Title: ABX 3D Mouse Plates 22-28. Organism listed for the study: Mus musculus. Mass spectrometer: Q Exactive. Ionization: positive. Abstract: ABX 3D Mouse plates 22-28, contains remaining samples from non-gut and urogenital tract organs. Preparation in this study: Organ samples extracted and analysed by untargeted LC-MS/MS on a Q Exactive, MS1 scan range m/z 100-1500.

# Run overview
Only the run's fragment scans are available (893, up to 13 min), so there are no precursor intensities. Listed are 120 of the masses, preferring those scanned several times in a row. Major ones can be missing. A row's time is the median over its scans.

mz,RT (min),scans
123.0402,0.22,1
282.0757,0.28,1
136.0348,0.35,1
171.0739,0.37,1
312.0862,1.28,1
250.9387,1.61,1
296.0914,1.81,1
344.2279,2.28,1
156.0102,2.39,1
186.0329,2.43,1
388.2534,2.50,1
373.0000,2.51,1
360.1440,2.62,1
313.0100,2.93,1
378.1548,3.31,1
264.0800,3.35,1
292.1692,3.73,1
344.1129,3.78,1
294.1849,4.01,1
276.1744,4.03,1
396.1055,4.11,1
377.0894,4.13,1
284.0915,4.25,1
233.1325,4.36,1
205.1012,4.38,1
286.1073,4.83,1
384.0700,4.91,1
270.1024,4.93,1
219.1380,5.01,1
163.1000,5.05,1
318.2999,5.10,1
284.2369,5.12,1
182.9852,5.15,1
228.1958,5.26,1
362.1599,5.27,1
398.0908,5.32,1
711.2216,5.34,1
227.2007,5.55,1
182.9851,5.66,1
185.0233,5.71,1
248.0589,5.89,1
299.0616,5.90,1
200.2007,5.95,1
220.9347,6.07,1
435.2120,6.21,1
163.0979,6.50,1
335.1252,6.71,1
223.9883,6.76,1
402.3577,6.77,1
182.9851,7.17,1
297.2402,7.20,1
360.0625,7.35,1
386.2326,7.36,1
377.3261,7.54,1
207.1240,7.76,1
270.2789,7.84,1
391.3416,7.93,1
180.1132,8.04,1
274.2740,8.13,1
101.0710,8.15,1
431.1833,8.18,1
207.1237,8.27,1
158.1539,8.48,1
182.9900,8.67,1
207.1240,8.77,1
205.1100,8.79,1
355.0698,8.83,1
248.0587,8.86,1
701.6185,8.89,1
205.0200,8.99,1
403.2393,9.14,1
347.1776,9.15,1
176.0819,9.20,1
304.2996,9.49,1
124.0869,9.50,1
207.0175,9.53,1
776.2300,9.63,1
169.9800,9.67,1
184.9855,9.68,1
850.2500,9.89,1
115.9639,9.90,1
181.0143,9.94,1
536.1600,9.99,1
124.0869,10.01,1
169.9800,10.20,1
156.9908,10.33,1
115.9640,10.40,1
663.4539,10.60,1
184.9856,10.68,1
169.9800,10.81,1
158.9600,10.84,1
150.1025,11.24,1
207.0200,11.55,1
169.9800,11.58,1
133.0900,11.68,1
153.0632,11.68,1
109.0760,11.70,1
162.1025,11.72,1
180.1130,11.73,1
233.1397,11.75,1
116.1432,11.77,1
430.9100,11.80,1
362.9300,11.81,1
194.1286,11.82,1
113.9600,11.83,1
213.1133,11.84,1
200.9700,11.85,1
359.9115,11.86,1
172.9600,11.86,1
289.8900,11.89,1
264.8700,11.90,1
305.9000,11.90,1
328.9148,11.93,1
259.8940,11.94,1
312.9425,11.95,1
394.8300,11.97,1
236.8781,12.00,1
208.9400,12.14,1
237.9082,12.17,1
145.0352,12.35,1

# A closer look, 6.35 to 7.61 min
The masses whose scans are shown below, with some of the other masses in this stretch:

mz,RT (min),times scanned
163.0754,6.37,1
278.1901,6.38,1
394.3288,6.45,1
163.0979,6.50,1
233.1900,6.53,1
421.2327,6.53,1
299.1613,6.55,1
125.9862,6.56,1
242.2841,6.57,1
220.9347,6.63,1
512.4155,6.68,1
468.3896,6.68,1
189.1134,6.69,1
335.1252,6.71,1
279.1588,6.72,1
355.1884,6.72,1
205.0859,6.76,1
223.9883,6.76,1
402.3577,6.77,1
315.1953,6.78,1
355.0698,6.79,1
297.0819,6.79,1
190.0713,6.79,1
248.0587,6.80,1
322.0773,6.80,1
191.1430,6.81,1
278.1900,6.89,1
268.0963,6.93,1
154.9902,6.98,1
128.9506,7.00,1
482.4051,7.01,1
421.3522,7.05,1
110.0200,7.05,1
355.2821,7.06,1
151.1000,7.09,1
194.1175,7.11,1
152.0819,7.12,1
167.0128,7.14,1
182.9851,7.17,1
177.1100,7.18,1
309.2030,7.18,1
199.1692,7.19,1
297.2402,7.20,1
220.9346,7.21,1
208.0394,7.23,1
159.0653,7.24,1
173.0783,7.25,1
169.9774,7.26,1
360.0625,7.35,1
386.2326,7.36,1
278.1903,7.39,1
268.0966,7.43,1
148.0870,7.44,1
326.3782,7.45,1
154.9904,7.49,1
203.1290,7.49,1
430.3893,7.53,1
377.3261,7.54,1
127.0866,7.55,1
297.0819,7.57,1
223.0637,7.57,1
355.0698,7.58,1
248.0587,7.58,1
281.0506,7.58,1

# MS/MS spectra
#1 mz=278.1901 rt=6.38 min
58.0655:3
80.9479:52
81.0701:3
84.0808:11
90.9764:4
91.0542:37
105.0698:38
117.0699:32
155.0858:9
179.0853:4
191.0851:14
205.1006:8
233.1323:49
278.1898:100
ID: Ion formula C20H24N+; adduct and structure open.
Fragment ions: m/z 278.1898 C20H24N+ precursor; m/z 233.1323 C18H17+ (loss of C2H7N); m/z 205.1006 C16H13+ (loss of C4H11N); m/z 191.0851 C15H11+ (loss of C5H13N); m/z 179.0853 C14H11+ (loss of C6H13N); m/z 155.0858 C12H11+ (loss of C8H13N); m/z 117.0699 C9H9+ (loss of C11H15N); m/z 105.0698 C8H9+ (loss of C12H15N); m/z 91.0542 C7H7+ (loss of C13H17N); m/z 84.0808 C5H10N+ (loss of C15H14); m/z 81.0701 C6H9+ (loss of C14H15N); m/z 58.0655 C3H8N+

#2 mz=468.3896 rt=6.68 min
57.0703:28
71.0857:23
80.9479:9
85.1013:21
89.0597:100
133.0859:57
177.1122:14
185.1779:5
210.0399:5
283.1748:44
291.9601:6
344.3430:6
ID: Tentatively Hexaethylene glycol monododecyl ether, CCCCCCCCCCCCOCCOCCOCCOCCOCCOCCO or a related isomer (C24H50O7, [M+NH4]+). Class: Organooxygen compounds.
Fragment ions: m/z 283.1748 C12H27O7+ (loss of C12H27N); m/z 85.1013 C6H13+; m/z 71.0857 C5H11+; m/z 57.0703 C4H9+
Structure candidates for C24H50O7 [M+NH4]+, most likely first: Hexaethylene glycol monododecyl ether, CCCCCCCCCCCCOCCOCCOCCOCCOCCOCCO (0.33); not listed (0.67)

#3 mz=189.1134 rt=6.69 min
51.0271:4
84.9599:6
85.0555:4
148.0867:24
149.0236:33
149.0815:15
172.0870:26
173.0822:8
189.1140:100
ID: Ion formula C10H13N4+; adduct and structure open.
Fragment ions: m/z 189.1140 C10H13N4+ precursor; m/z 173.0822 C9H9N4+ (loss of CH4); m/z 172.0870 C10H10N3+ (loss of NH3); m/z 149.0815 C7H9N4+ (loss of C3H4); m/z 148.0867 C8H10N3+ (loss of C2H3N)

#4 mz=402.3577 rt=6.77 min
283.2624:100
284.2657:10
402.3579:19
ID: Ion formula C23H48NO4+; adduct and structure open.
Fragment ions: m/z 402.3579 C23H48NO4+ precursor; m/z 283.2624 C18H35O2+ (loss of C5H13NO2)

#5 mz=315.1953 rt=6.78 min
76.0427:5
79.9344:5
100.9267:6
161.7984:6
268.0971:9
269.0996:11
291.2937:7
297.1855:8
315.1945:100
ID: Tentative composition C20H27O3+.

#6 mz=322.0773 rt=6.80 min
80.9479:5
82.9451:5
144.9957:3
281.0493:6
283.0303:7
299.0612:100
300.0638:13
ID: Likely siloxane background ion.

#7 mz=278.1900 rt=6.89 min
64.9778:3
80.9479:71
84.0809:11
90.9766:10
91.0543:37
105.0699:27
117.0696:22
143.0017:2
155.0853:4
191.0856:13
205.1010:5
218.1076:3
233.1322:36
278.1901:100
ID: Ion formula C20H24N+; adduct and structure open.
Fragment ions: m/z 278.1901 C20H24N+ precursor; m/z 233.1322 C18H17+ (loss of C2H7N); m/z 205.1010 C16H13+ (loss of C4H11N); m/z 191.0856 C15H11+ (loss of C5H13N); m/z 155.0853 C12H11+ (loss of C8H13N); m/z 117.0696 C9H9+ (loss of C11H15N); m/z 105.0699 C8H9+ (loss of C12H15N); m/z 91.0543 C7H7+ (loss of C13H17N); m/z 84.0809 C5H10N+ (loss of C15H14)

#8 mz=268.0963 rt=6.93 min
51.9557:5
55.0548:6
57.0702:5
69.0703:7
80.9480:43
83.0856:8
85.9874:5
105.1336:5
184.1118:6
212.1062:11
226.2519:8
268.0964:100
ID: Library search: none. No formula scored well. Low-mass fragments fit 83.0856 C6H11+, 69.0703 C5H9+, 57.0702 C4H9+, 55.0548 C4H7+.

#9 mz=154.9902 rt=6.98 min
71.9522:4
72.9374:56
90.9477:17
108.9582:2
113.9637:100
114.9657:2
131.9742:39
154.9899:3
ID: Likely inorganic or metal-containing ion.

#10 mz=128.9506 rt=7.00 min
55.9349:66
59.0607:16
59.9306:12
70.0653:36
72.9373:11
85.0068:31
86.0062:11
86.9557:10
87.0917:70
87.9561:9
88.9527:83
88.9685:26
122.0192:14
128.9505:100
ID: Likely inorganic or metal-containing ion. This scan alone may not settle the call.

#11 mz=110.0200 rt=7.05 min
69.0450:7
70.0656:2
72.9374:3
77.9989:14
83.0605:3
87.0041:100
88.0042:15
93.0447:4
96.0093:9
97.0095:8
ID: Likely inorganic or metal-containing ion. This scan alone may not settle the call.

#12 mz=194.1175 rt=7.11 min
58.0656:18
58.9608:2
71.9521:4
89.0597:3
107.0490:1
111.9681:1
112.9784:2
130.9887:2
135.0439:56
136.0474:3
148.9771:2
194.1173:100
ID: Ion C11H16NO2+, likely [M]+ of C11H16NO2; structure open.
Fragment ions: m/z 194.1173 C11H16NO2+ precursor; m/z 135.0439 C8H7O2+ (loss of C3H9N); m/z 58.0656 C3H8N+ (loss of C8H8O2)
Structure candidates for C11H16NO2 [M]+, most likely first: (4-carboxyphenyl)methyl-trimethylazanium, C[N+](C)(C)Cc1ccc(C(=O)O)cc1 (0.48); (3-carboxyphenyl)methyl-trimethylazanium, C[N+](C)(C)Cc1cccc(C(=O)O)c1 (0.03); not listed (0.49)

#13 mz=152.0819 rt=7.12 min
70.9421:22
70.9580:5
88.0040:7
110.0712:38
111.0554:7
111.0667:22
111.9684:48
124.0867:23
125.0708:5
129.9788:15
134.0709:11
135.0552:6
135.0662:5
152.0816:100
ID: Tentative composition C7H10N3O+. This spectrum alone may not be enough to confirm it.

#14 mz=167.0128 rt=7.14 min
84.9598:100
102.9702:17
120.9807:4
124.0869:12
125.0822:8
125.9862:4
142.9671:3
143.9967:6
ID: Likely inorganic or metal-containing ion.

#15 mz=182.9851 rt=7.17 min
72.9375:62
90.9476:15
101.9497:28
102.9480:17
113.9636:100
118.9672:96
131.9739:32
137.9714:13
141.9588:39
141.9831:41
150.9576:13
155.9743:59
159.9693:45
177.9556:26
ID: Likely inorganic or metal-containing ion.

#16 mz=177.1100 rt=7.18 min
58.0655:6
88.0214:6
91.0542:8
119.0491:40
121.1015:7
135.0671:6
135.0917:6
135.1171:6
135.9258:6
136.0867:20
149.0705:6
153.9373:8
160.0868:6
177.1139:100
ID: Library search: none. No formula scored well. Low-mass fragments fit 58.0655 C3H8N+.

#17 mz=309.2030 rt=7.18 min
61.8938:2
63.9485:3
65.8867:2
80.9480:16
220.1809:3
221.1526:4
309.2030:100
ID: Tentative composition C16H30NaO4+.

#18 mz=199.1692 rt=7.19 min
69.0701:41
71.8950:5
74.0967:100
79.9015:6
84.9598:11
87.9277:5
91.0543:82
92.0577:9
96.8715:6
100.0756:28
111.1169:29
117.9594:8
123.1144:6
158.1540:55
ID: Ion C12H23O2+, likely [M+H]+ of C12H22O2; structure open.

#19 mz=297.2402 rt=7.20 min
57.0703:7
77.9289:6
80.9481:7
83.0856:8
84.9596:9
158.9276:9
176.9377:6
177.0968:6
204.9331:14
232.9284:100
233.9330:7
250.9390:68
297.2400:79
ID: Likely inorganic or metal-containing ion.

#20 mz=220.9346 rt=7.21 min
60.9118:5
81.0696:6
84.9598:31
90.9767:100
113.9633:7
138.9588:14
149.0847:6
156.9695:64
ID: Likely inorganic or metal-containing ion.

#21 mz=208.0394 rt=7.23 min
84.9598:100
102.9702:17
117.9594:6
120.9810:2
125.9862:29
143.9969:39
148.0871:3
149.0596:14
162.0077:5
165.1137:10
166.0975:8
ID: Probably not a sample metabolite as such: calcium adduct ion, CaC7H10N3O2+.

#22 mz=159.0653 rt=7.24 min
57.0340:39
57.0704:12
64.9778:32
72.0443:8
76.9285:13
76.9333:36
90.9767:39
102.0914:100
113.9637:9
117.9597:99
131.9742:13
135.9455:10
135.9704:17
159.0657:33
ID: Likely inorganic or metal-containing ion. This scan alone may not settle the call.

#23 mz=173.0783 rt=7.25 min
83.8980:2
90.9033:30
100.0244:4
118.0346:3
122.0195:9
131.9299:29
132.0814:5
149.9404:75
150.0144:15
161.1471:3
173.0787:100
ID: Tentative composition C6H14NaO4+. This ion alone may not settle the call. Much of the strong signal is not assigned to this ion.

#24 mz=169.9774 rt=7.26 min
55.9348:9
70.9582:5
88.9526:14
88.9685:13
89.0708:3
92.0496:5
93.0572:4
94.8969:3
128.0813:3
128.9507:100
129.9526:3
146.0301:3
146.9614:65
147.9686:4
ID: Likely inorganic or metal-containing ion.

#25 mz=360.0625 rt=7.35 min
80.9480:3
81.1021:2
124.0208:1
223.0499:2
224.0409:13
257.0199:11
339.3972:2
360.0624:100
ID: Tentative composition C20H14N3S2+.
Fragment ions: m/z 360.0624 C20H14N3S2+ precursor; m/z 257.0199 C13H9N2S2+ (loss of C7H5N); m/z 224.0409 C13H8N2S+•; m/z 124.0208 C6H6NS+

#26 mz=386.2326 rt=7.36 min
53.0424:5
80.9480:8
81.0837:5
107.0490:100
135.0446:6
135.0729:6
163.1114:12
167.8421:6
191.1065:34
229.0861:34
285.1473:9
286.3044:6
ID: Ion C23H32NO4+, likely [M+NH4]+ of C23H28O4; structure open.
Fragment ions: m/z 285.1473 C18H21O3+ (loss of C5H11NO); m/z 229.0861 C14H13O3+ (loss of C9H19NO); m/z 191.1065 C12H15O2+ (loss of C11H17NO2); m/z 163.1114 C11H15O+; m/z 135.0446 C8H7O2+; m/z 107.0490 C7H7O+
Structure candidates for C23H28O4 [M+NH4]+, most likely first: CC(C)(C)c1cc(C=O)cc(Cc2cc(C=O)cc(C(C)(C)C)c2O)c1O (0.12); CC(C)(C)c1cc(Cc2ccc(OC=O)c(C(C)(C)C)c2)ccc1OC=O (in silico) (0.03); not listed (0.85)

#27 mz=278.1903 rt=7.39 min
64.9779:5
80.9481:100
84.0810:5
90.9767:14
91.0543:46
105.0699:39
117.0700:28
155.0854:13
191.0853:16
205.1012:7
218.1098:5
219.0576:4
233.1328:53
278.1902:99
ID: Ion formula C20H24N+; adduct and structure open.
Fragment ions: m/z 278.1902 C20H24N+ precursor; m/z 233.1328 C18H17+ (loss of C2H7N); m/z 205.1012 C16H13+ (loss of C4H11N); m/z 191.0853 C15H11+ (loss of C5H13N); m/z 155.0854 C12H11+ (loss of C8H13N); m/z 117.0700 C9H9+ (loss of C11H15N); m/z 105.0699 C8H9+ (loss of C12H15N); m/z 91.0543 C7H7+ (loss of C13H17N); m/z 84.0810 C5H10N+ (loss of C15H14)

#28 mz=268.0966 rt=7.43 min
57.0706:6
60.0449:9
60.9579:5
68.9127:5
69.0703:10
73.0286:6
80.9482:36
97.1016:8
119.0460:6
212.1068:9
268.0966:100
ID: Tentative composition C16H14NO3+. This spectrum alone may not be enough to confirm it.

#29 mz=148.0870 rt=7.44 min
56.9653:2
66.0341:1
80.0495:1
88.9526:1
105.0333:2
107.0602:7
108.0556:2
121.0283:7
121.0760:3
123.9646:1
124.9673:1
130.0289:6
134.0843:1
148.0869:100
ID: Tentative composition C8H10N3+.

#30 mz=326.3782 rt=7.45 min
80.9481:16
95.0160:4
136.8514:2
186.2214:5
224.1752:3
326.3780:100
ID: Tentative composition C22H48N+.

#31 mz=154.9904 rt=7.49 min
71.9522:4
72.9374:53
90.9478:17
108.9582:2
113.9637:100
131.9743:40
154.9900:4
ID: Likely inorganic or metal-containing ion.

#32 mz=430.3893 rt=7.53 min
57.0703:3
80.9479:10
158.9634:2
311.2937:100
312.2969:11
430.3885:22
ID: Tentatively bis(2-hydroxyethyl)-methyl-(2-octadecanoyloxyethyl)azanium, CCCCCCCCCCCCCCCCCC(=O)OCC[N+](C)(CCO)CCO or a related isomer (C25H52NO4, [M]+).
Fragment ions: m/z 430.3885 C25H52NO4+ precursor; m/z 311.2937 C20H39O2+ (loss of C5H13NO2)

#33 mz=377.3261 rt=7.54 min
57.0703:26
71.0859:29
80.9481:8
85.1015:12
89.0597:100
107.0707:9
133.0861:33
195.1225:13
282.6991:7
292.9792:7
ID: Tentatively 2-[2-[2-(2-tridecoxyethoxy)ethoxy]ethoxy]ethanol, CCCCCCCCCCCCCOCCOCCOCCOCCO or a related isomer (C21H44O5, [M+H]+).
Fragment ions: m/z 195.1225 C8H19O5+ (loss of C13H26); m/z 107.0707 C4H11O3+; m/z 85.1015 C6H13+; m/z 71.0859 C5H11+; m/z 57.0703 C4H9+

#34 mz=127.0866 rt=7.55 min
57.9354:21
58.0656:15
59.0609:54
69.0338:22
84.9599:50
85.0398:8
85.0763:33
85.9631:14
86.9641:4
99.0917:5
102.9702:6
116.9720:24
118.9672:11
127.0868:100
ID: Ion C6H11N2O+, likely [M+H]+ of C6H10N2O; structure open.
Fragment ions: m/z 127.0868 C6H11N2O+ precursor; m/z 99.0917 C5H11N2+ (loss of CO); m/z 85.0763 C4H9N2+ (loss of C2H2O); m/z 85.0398 C3H5N2O+ (loss of C3H6); m/z 69.0338 C4H5O+ (loss of C2H6N2); m/z 59.0609 C2H7N2+ (loss of C4H4O); m/z 58.0656 C3H8N+ (loss of C3H3NO)
Structure candidates for C6H10N2O [M+H]+, most likely first: 2,4-dimethyl-4,5-dihydro-1H-pyrimidin-6-one, CC1=NC(C)CC(=O)N1 (0.43); 2-methyl-1,4,5,6-tetrahydro-1,3-diazepin-7-one, CC1=NCCCC(=O)N1 (0.05); CC=CC(=O)NC(C)=N (in silico) (0.03); not listed (0.49)

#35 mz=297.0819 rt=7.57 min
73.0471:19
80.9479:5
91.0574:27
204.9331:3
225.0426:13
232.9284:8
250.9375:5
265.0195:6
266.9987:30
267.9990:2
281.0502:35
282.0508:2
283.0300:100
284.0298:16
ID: Likely metal adduct ion.

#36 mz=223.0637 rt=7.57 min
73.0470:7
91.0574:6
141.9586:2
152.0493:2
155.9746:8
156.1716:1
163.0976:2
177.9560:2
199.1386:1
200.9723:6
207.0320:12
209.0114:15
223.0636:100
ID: Likely inorganic or metal-containing ion. This scan alone may not settle the call.

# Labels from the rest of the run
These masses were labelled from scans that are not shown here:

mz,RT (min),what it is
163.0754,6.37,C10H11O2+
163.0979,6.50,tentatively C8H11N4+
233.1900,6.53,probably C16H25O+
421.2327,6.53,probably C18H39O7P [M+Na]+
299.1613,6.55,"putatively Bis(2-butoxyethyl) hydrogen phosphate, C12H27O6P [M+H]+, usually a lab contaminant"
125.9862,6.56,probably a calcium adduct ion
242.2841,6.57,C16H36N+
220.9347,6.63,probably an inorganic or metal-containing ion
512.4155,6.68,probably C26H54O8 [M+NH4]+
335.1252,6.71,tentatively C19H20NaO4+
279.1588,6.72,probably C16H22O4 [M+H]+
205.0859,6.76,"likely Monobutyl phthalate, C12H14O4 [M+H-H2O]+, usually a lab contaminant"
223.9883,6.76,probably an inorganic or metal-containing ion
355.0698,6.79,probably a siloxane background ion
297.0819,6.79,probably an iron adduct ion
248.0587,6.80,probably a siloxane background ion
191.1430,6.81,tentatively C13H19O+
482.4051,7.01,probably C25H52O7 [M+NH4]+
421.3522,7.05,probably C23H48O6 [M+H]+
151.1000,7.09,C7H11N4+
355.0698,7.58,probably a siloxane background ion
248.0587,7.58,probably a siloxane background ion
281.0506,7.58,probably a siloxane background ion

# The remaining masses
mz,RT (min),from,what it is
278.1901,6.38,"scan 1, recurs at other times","C20H24N+ (perhaps background, or a peak's tail)"
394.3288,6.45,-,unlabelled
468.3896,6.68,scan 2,"tentatively Hexaethylene glycol monododecyl ether or an isomer, C24H50O7 [M+NH4]+, usually a lab contaminant"
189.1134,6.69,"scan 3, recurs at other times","C10H13N4+ (perhaps background, or a peak's tail)"
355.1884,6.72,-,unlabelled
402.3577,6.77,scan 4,C23H48NO4+
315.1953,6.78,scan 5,tentatively C20H27O3+
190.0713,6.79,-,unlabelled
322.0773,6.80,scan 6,probably a siloxane background ion
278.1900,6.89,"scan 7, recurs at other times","C20H24N+ (perhaps background, or a peak's tail)"
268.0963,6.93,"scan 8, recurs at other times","unlabelled (perhaps background, or a peak's tail)"
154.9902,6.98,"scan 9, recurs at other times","probably an inorganic or metal-containing ion (perhaps background, or a peak's tail)"
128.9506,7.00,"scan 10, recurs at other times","probably an inorganic or metal-containing ion (perhaps background, or a peak's tail)"
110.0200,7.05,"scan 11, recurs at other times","probably an inorganic or metal-containing ion (perhaps background, or a peak's tail)"
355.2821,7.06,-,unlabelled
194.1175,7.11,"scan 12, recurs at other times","probably C11H16NO2 [M]+ (perhaps background, or a peak's tail)"
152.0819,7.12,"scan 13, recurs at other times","tentatively C7H10N3O+ (perhaps background, or a peak's tail)"
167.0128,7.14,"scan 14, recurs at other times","probably an inorganic or metal-containing ion (perhaps background, or a peak's tail)"
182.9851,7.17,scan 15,probably an inorganic or metal-containing ion
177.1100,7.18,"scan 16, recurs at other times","unlabelled (perhaps background, or a peak's tail)"
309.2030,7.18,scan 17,tentatively C16H30NaO4+
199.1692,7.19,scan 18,probably C12H22O2 [M+H]+
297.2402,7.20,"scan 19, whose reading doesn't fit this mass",unlabelled
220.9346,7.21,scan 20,probably an inorganic or metal-containing ion
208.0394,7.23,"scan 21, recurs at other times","probably a calcium adduct ion (perhaps background, or a peak's tail)"
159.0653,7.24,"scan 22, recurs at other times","probably an inorganic or metal-containing ion (perhaps background, or a peak's tail)"
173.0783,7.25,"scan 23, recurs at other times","tentatively C6H14NaO4+ (the spectrum may be mixed) (perhaps background, or a peak's tail)"
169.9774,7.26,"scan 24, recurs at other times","probably an inorganic or metal-containing ion (perhaps background, or a peak's tail)"
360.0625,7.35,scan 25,tentatively C20H14N3S2+
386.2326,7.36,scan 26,probably C23H28O4 [M+NH4]+
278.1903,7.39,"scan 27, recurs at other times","C20H24N+ (perhaps background, or a peak's tail)"
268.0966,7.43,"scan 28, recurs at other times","tentatively C16H14NO3+ (perhaps background, or a peak's tail)"
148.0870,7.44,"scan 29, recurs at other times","tentatively C8H10N3+ (perhaps background, or a peak's tail)"
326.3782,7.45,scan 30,tentatively C22H48N+
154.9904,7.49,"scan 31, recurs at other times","probably an inorganic or metal-containing ion (perhaps background, or a peak's tail)"
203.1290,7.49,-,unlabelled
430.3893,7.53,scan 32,"tentatively bis(2-hydroxyethyl)-methyl-(2-octadecanoyloxyethyl)azanium or an isomer, C25H52NO4 [M]+, usually a lab contaminant"
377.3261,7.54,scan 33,"tentatively 2-[2-[2-(2-tridecoxyethoxy)ethoxy]ethoxy]ethanol or an isomer, C21H44O5 [M+H]+, usually a lab contaminant"
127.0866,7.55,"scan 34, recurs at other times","probably C6H10N2O [M+H]+ (perhaps background, or a peak's tail)"
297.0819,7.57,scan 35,probably a metal adduct ion
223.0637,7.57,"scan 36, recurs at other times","probably an inorganic or metal-containing ion (perhaps background, or a peak's tail)"